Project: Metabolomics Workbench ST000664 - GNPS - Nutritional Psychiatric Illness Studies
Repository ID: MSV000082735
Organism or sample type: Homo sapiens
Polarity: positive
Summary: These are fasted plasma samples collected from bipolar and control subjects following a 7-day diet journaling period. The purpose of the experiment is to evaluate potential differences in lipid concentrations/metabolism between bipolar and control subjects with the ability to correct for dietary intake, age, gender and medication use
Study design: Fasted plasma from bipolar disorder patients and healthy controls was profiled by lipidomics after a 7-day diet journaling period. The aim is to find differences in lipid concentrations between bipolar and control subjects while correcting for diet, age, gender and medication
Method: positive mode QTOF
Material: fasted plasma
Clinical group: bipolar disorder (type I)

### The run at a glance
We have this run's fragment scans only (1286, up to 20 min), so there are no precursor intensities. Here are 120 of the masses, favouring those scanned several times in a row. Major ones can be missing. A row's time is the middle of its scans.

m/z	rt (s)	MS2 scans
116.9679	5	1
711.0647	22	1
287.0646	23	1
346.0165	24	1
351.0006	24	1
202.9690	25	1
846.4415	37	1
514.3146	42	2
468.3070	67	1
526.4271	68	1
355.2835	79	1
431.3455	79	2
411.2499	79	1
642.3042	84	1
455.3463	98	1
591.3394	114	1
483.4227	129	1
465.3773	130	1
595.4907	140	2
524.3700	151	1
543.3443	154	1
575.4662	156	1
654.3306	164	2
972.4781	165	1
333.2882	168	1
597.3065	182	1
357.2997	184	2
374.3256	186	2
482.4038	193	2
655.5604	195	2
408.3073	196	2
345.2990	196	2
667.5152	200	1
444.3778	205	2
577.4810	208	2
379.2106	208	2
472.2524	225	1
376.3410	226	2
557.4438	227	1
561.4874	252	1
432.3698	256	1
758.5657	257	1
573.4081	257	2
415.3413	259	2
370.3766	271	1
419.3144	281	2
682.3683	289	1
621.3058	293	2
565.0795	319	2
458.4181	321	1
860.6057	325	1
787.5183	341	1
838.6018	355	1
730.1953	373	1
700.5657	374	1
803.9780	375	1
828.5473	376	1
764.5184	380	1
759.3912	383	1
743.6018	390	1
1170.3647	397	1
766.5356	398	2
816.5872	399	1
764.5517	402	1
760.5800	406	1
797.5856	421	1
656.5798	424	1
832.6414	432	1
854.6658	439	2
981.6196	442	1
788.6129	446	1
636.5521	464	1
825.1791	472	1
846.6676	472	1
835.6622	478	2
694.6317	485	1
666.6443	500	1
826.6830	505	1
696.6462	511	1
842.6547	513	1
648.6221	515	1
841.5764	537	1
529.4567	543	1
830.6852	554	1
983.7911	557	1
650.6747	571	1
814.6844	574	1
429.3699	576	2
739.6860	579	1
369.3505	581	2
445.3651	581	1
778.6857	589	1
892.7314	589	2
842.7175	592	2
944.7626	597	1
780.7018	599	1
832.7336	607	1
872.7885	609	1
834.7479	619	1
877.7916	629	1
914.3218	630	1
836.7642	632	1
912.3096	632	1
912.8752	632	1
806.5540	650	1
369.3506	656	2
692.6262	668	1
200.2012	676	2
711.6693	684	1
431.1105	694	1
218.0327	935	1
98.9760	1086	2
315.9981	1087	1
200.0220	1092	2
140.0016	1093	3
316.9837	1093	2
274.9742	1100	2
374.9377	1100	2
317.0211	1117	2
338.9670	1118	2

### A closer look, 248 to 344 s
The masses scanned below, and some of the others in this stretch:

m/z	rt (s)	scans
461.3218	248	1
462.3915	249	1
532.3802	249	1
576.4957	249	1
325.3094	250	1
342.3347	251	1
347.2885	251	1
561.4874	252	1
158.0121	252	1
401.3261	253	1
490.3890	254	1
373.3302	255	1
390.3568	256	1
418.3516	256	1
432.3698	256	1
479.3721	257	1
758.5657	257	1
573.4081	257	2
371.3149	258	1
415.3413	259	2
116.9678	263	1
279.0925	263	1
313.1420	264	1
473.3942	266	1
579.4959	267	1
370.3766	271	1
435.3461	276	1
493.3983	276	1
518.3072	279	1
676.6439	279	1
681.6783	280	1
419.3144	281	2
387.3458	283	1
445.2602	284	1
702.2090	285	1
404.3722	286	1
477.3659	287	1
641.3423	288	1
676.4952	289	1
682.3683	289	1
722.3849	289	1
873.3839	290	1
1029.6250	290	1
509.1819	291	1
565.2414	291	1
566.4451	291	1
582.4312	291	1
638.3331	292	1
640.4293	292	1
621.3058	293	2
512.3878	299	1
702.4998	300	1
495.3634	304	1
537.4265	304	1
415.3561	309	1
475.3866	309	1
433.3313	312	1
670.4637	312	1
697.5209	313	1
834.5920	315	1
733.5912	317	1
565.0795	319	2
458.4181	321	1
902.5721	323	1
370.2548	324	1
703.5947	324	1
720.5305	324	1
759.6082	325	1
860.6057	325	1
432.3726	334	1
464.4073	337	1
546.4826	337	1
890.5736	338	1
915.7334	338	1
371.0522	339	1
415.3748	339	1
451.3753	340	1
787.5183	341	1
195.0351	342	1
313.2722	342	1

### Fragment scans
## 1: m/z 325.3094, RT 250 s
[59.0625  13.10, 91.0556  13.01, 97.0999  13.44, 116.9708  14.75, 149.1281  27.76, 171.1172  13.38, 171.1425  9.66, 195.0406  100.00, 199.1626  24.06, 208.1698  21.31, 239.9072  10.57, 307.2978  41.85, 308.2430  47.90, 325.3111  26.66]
Composition C21H41O2+; not identified further. A better scan would help confirm this.

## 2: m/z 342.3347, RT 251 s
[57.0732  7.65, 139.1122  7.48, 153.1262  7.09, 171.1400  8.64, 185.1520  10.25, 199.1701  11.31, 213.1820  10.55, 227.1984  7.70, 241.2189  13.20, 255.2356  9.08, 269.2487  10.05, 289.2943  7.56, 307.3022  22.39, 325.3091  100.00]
Ranked ion formulas (unconfirmed): C21H44NO2+ 0.80. Top candidate: [M+H]+ of C21H43NO2. Under C21H44NO2+: assigned ions: 325.3091 C21H41O2+, 307.3022 C21H39O+, 269.2487 C17H33O2+, 199.1701 C12H23O2+, 139.1122 C9H15O+. Losses from the precursor: NH3 to 325.3091, H2O + NH3 to 307.3022.

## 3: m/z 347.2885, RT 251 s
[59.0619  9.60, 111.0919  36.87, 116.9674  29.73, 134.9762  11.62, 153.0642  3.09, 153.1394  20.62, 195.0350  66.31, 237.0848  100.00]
Composition C21H40NaO2+; not identified further. This ion alone may not settle the call. Some main peaks are unassigned, so the spectrum may be mixed.

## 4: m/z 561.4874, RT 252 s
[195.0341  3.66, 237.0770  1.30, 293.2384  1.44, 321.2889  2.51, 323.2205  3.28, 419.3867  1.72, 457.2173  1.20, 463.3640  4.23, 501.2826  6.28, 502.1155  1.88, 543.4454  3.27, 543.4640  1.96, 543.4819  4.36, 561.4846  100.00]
Ion formula probably C36H65O4+. A better scan would help confirm this.

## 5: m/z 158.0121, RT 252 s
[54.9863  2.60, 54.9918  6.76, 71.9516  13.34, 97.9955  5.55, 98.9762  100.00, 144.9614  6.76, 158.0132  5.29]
Reads as inorganic or metal-containing ion.

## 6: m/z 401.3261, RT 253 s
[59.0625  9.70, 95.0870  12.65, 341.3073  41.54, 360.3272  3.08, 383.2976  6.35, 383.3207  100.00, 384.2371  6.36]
Composition C23H45O5+; not identified further. A better scan would help confirm this.

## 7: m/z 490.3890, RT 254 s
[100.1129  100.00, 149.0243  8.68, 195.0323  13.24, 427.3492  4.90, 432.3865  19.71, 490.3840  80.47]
Ranked ion formulas (unconfirmed): C27H56NO4S+ 0.41; C30H52NO4+ 0.14. Low-mass fragments fit 100.1129 C6H14N+.

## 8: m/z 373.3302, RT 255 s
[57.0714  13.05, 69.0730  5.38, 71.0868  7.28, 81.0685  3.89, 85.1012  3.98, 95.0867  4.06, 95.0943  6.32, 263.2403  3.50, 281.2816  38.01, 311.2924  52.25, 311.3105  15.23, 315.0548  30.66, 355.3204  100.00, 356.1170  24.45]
Composition C22H45O4+; not identified further. A better scan would help confirm this.

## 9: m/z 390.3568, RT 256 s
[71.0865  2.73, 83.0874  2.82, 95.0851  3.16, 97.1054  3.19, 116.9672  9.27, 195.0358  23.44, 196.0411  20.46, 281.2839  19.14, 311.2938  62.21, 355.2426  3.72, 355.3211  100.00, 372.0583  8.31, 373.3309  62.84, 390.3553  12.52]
C22H48NO4+; most likely C22H44O4 as [M+NH4]+. No structure assigned.
Peak assignments:
- 390.3553 C22H48NO4+ precursor
- 373.3309 C22H45O4+ (loss of NH3)
- 355.3211 C22H43O3+ (loss of H2O + NH3)
- 311.2938 C20H39O2+
- 281.2839 C19H37O+

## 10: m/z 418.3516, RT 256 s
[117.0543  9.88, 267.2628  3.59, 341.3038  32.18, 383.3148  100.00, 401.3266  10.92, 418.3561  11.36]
C23H48NO5+; most likely C23H44O5 as [M+NH4]+. No structure assigned.
Peak assignments:
- 418.3561 C23H48NO5+ precursor
- 401.3266 C23H45O5+ (loss of NH3)
- 383.3148 C23H43O4+ (loss of H2O + NH3)
- 341.3038 C21H41O3+ (loss of C2H7NO2)
- 117.0543 C5H9O3+

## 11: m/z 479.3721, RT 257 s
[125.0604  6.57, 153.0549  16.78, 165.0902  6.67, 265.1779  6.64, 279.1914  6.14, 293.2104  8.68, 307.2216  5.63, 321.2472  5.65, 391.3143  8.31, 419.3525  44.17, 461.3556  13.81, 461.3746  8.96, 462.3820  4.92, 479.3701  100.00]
C29H51O5+; most likely C29H50O5 as [M+H]+. No structure assigned.
Peak assignments:
- 479.3701 C29H51O5+ precursor
- 419.3525 C27H47O3+ (loss of C2H4O2)
- 293.2104 C18H29O3+ (loss of C11H22O2)
- 165.0902 C10H13O2+
- 153.0549 C8H9O3+
- 125.0604 C7H9O2+

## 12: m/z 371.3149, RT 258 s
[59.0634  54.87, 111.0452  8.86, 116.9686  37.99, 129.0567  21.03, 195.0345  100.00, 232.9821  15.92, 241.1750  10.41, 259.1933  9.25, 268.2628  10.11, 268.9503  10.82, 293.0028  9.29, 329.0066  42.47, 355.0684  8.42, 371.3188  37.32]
Composition C22H43O4+; not identified further. A better scan would help confirm this. Some main peaks are unassigned, so the spectrum may be mixed.

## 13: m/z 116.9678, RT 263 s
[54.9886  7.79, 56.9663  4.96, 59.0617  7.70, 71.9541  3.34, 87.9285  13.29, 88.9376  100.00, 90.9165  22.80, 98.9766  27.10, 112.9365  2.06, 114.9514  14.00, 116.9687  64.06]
Reads as inorganic or metal-containing ion.

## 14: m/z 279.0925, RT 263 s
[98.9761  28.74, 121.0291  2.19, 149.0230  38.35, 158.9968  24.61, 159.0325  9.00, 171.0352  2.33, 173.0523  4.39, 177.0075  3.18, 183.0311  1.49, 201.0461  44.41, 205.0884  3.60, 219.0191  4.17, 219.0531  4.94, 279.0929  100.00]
Triphenylphosphine oxide, O=P(c1ccccc1)(c1ccccc1)c1ccccc1 or a close isomer (C18H15OP, [M+H]+).

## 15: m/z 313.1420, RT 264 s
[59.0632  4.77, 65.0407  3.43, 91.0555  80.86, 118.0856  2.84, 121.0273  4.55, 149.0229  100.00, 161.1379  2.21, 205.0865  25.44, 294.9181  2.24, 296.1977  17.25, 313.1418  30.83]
[M+H]+ of C19H20O4; probably Benzyl butyl phthalate, CCCCOC(=O)c1ccccc1C(=O)OCc1ccccc1 or a near isomer.
Peak assignments:
- 313.1418 C19H21O4+ precursor
- 205.0865 C12H13O3+ (loss of C7H8O)
- 149.0229 C8H5O3+ (loss of C11H16O)
- 91.0555 C7H7+
Ranked candidates for C19H20O4 [M+H]+:
- Benzyl butyl phthalate, CCCCOC(=O)c1ccccc1C(=O)OCc1ccccc1, p=46%
- other, p=54%

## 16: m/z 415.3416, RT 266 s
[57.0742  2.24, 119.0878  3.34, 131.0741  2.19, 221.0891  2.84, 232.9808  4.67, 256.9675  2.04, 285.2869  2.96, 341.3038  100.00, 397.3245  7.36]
Ranked ion formulas (unconfirmed): C24H47O5+ 0.26.

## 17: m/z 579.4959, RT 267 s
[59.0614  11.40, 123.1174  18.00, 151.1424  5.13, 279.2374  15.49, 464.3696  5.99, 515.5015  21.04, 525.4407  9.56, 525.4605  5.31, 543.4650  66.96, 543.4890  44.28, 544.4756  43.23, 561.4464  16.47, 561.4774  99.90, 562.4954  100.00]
Ion formula probably C36H67O5+. A better scan would help confirm this.

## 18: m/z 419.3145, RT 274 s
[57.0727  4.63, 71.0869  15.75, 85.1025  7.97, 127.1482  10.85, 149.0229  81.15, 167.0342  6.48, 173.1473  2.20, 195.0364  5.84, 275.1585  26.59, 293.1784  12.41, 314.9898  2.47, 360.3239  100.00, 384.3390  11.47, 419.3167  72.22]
Composition C26H43O4+; not identified further. A better scan would help confirm this.

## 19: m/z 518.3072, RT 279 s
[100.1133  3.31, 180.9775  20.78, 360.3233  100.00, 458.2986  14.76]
Ranked ion formulas (unconfirmed): C22H49NO10P+ 0.10.

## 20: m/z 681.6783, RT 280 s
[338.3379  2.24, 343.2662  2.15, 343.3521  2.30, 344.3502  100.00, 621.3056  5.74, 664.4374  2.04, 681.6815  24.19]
Ranked ion formulas (unconfirmed): C43H89N2O3+ 0.11.

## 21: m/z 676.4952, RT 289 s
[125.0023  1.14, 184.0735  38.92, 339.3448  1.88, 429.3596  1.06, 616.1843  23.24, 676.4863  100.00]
C36H71NO8P+; most likely C36H70NO8P as [M+H]+. No structure assigned.
Peak assignments:
- 676.4863 C36H71NO8P+ precursor
- 184.0735 C5H15NO4P+

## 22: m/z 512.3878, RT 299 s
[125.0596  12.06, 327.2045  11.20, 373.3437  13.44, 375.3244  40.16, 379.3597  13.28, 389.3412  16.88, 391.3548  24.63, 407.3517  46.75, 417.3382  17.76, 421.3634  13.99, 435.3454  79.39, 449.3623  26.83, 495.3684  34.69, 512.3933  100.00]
C29H54NO6+; most likely C29H50O6 as [M+NH4]+. No structure assigned.
Peak assignments:
- 512.3933 C29H54NO6+ precursor
- 495.3684 C29H51O6+ (loss of NH3)
- 449.3623 C28H49O4+ (loss of CH5NO2)
- 435.3454 C27H47O4+ (loss of C2H7NO2)
- 417.3382 C27H45O3+
- 407.3517 C26H47O3+ (loss of C3H7NO3)
- 391.3548 C26H47O2+ (loss of C3H7NO4)
- 389.3412 C26H45O2+ (loss of C3H9NO4)
- 379.3597 C25H47O2+ (loss of C4H7NO4)
- 375.3244 C25H43O2+ (loss of C4H11NO4)
- 125.0596 C7H9O2+

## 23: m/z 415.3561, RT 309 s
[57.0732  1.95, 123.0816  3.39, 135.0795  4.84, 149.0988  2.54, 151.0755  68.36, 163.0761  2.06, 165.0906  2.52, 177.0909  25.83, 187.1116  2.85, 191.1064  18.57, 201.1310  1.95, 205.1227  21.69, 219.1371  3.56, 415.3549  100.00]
Composition C28H47O2+; not identified further.
Peak assignments:
- 415.3549 C28H47O2+ precursor
- 219.1371 C14H19O2+ (loss of C14H28)
- 205.1227 C13H17O2+
- 191.1064 C12H15O2+
- 187.1116 C13H15O+
- 177.0909 C11H13O2+
- 151.0755 C9H11O2+
- 135.0795 C9H11O+
- 123.0816 C8H11O+
Ranked candidates for C28H46O2 [M+H]+:
- CC(C)=CCCC(C)CCCC(C)CCCC1(C)CCc2cc(O)c(C)c(C)c2O1, p=15%
- CC(C)=CCCC(C)CCCC(C)CCCC1(C)CCc2c(C)c(O)cc(C)c2O1, p=7%
- other, p=78%

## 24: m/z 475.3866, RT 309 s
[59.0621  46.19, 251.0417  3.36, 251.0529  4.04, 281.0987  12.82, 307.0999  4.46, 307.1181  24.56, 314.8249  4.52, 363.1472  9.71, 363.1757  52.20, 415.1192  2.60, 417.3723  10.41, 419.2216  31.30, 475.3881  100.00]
Ion formula probably C29H51N2O3+.

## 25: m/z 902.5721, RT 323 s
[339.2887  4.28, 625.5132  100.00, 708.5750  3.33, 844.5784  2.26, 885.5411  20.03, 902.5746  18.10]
Composition C47H85NO13P+; not identified further.
Peak assignments:
- 902.5746 C47H85NO13P+ precursor
- 339.2887 C21H39O3+

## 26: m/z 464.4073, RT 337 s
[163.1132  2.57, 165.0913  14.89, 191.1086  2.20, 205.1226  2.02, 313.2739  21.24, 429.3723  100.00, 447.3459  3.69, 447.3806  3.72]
Ion formula probably C29H54NO3+. This ion alone may not settle the call.
Peak assignments:
- 429.3723 C29H49O2+ (loss of H2O + NH3)
- 313.2739 C19H37O3+ (loss of C10H17N)
- 165.0913 C10H13O2+

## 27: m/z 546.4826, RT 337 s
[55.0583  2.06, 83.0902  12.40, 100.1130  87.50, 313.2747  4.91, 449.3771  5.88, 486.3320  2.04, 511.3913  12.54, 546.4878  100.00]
Ranked ion formulas (unconfirmed): C35H64NO3+ 0.32. Low-mass fragments fit 100.1130 C6H14N+.

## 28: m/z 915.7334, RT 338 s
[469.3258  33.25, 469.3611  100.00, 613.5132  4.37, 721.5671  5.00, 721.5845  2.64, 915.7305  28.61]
Composition C58H100NaO6+; not identified further. This ion alone may not settle the call.

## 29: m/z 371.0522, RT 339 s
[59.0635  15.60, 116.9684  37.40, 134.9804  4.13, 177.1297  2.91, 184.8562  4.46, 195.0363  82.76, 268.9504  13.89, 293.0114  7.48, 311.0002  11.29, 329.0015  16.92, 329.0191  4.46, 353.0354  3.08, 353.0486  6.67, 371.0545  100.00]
Reads as metal adduct ion.

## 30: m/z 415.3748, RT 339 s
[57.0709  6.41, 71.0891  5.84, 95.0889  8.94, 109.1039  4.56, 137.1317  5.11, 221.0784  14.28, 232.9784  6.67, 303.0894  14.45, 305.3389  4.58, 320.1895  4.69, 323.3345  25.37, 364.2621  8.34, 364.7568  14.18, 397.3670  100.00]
Tentatively the lipid MG 22:0 (C25H50O4, [M+H]+). A better scan would help confirm this.
Peak assignments:
- 397.3670 C25H49O3+ (loss of H2O)
- 137.1317 C10H17+
- 57.0709 C4H9+

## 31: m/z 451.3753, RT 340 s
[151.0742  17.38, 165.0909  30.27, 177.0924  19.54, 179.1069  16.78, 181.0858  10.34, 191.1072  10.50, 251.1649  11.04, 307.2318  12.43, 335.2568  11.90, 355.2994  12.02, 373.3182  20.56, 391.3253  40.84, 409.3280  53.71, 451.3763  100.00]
Ion formula probably C28H51O4+. A better scan would help confirm this.

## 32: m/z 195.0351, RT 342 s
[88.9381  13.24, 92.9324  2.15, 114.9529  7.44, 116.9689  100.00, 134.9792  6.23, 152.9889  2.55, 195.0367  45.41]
Reads as inorganic or metal-containing ion.

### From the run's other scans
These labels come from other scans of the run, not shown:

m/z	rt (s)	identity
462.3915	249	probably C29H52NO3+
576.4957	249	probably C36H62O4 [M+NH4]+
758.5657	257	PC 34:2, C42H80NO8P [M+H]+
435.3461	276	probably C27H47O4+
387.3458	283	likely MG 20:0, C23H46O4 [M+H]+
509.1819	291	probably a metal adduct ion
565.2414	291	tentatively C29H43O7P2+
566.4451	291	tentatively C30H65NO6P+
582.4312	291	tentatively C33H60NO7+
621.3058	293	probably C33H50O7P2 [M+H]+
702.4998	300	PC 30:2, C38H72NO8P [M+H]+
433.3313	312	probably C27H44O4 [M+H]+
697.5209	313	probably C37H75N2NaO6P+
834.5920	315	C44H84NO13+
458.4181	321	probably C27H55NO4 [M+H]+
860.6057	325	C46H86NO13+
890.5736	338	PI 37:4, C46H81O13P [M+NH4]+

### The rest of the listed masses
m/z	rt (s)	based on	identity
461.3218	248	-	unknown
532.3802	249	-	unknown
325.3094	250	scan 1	probably C21H41O2+
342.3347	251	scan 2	unknown
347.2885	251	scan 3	probably C21H40NaO2+ (the spectrum may be mixed)
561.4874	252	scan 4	tentatively C36H65O4+
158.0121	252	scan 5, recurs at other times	probably an inorganic or metal-containing ion (perhaps background, or a peak's tail)
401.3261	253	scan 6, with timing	probably [M+H]+ of the molecule that gives 418.3516 (C23H44O5)
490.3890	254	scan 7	unknown
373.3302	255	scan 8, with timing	probably [M+H]+ of the molecule that gives 390.3568 (C22H44O4)
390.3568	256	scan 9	probably C22H44O4 [M+NH4]+
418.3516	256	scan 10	probably C23H44O5 [M+NH4]+
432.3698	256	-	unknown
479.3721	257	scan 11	probably C29H50O5 [M+H]+
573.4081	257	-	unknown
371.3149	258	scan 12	probably C22H43O4+ (the spectrum may be mixed)
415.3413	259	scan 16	unknown
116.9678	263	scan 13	probably an inorganic or metal-containing ion
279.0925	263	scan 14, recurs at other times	likely Triphenylphosphine oxide or an isomer, C18H15OP [M+H]+, usually a lab contaminant (perhaps background, or a peak's tail)
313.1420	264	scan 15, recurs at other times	likely Benzyl butyl phthalate or an isomer, C19H20O4 [M+H]+, usually a lab contaminant (perhaps background, or a peak's tail)
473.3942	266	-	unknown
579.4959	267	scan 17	tentatively C36H67O5+
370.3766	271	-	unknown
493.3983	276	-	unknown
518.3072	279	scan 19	unknown
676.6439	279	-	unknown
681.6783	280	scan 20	unknown
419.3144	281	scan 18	probably C26H43O4+
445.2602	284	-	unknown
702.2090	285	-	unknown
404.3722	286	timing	probably [M+NH4]+ of the molecule that gives 387.3458 (likely MG 20:0)
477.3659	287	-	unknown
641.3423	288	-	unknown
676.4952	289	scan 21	probably C36H70NO8P [M+H]+
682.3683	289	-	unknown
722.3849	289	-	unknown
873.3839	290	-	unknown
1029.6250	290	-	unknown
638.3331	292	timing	probably [M+NH4]+ of the molecule that gives 621.3058 (C33H50O7P2)
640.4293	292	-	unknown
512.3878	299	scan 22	probably C29H50O6 [M+NH4]+
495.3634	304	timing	probably [M+H]+ of the molecule that gives 512.3878 (C29H50O6)
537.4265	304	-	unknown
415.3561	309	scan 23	C28H47O2+
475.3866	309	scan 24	tentatively C29H51N2O3+
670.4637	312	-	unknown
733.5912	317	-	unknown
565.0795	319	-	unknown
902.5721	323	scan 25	C47H85NO13P+
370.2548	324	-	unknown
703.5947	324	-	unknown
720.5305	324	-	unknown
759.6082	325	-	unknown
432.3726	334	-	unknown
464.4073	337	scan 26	tentatively C29H54NO3+
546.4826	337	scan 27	unknown
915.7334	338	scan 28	probably C58H100NaO6+
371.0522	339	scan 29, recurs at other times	probably a metal adduct ion (perhaps background, or a peak's tail)
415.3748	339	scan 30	tentatively MG 22:0, C25H50O4 [M+H]+
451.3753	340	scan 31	tentatively C28H51O4+
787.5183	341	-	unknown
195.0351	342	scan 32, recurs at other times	probably an inorganic or metal-containing ion (perhaps background, or a peak's tail)
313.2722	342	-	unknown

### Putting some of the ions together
- At 256 s, 2 masses probably come from one molecule, C22H44O4: 390.3568 [M+NH4]+ and 373.3302 [M+H]+.
- At 256 s, 2 masses probably come from one molecule, C23H44O5: 418.3516 [M+NH4]+ and 401.3261 [M+H]+.
- At 283 s, 2 masses probably come from one molecule, likely MG 20:0 (C23H46O4): 387.3458 [M+H]+ and 404.3722 [M+NH4]+.
- At 293 s, 2 masses probably come from one molecule, C33H50O7P2: 621.3058 [M+H]+ and 638.3331 [M+NH4]+.
- At 299 s, 2 masses probably come from one molecule, C29H50O6: 512.3878 [M+NH4]+ and 495.3634 [M+H]+.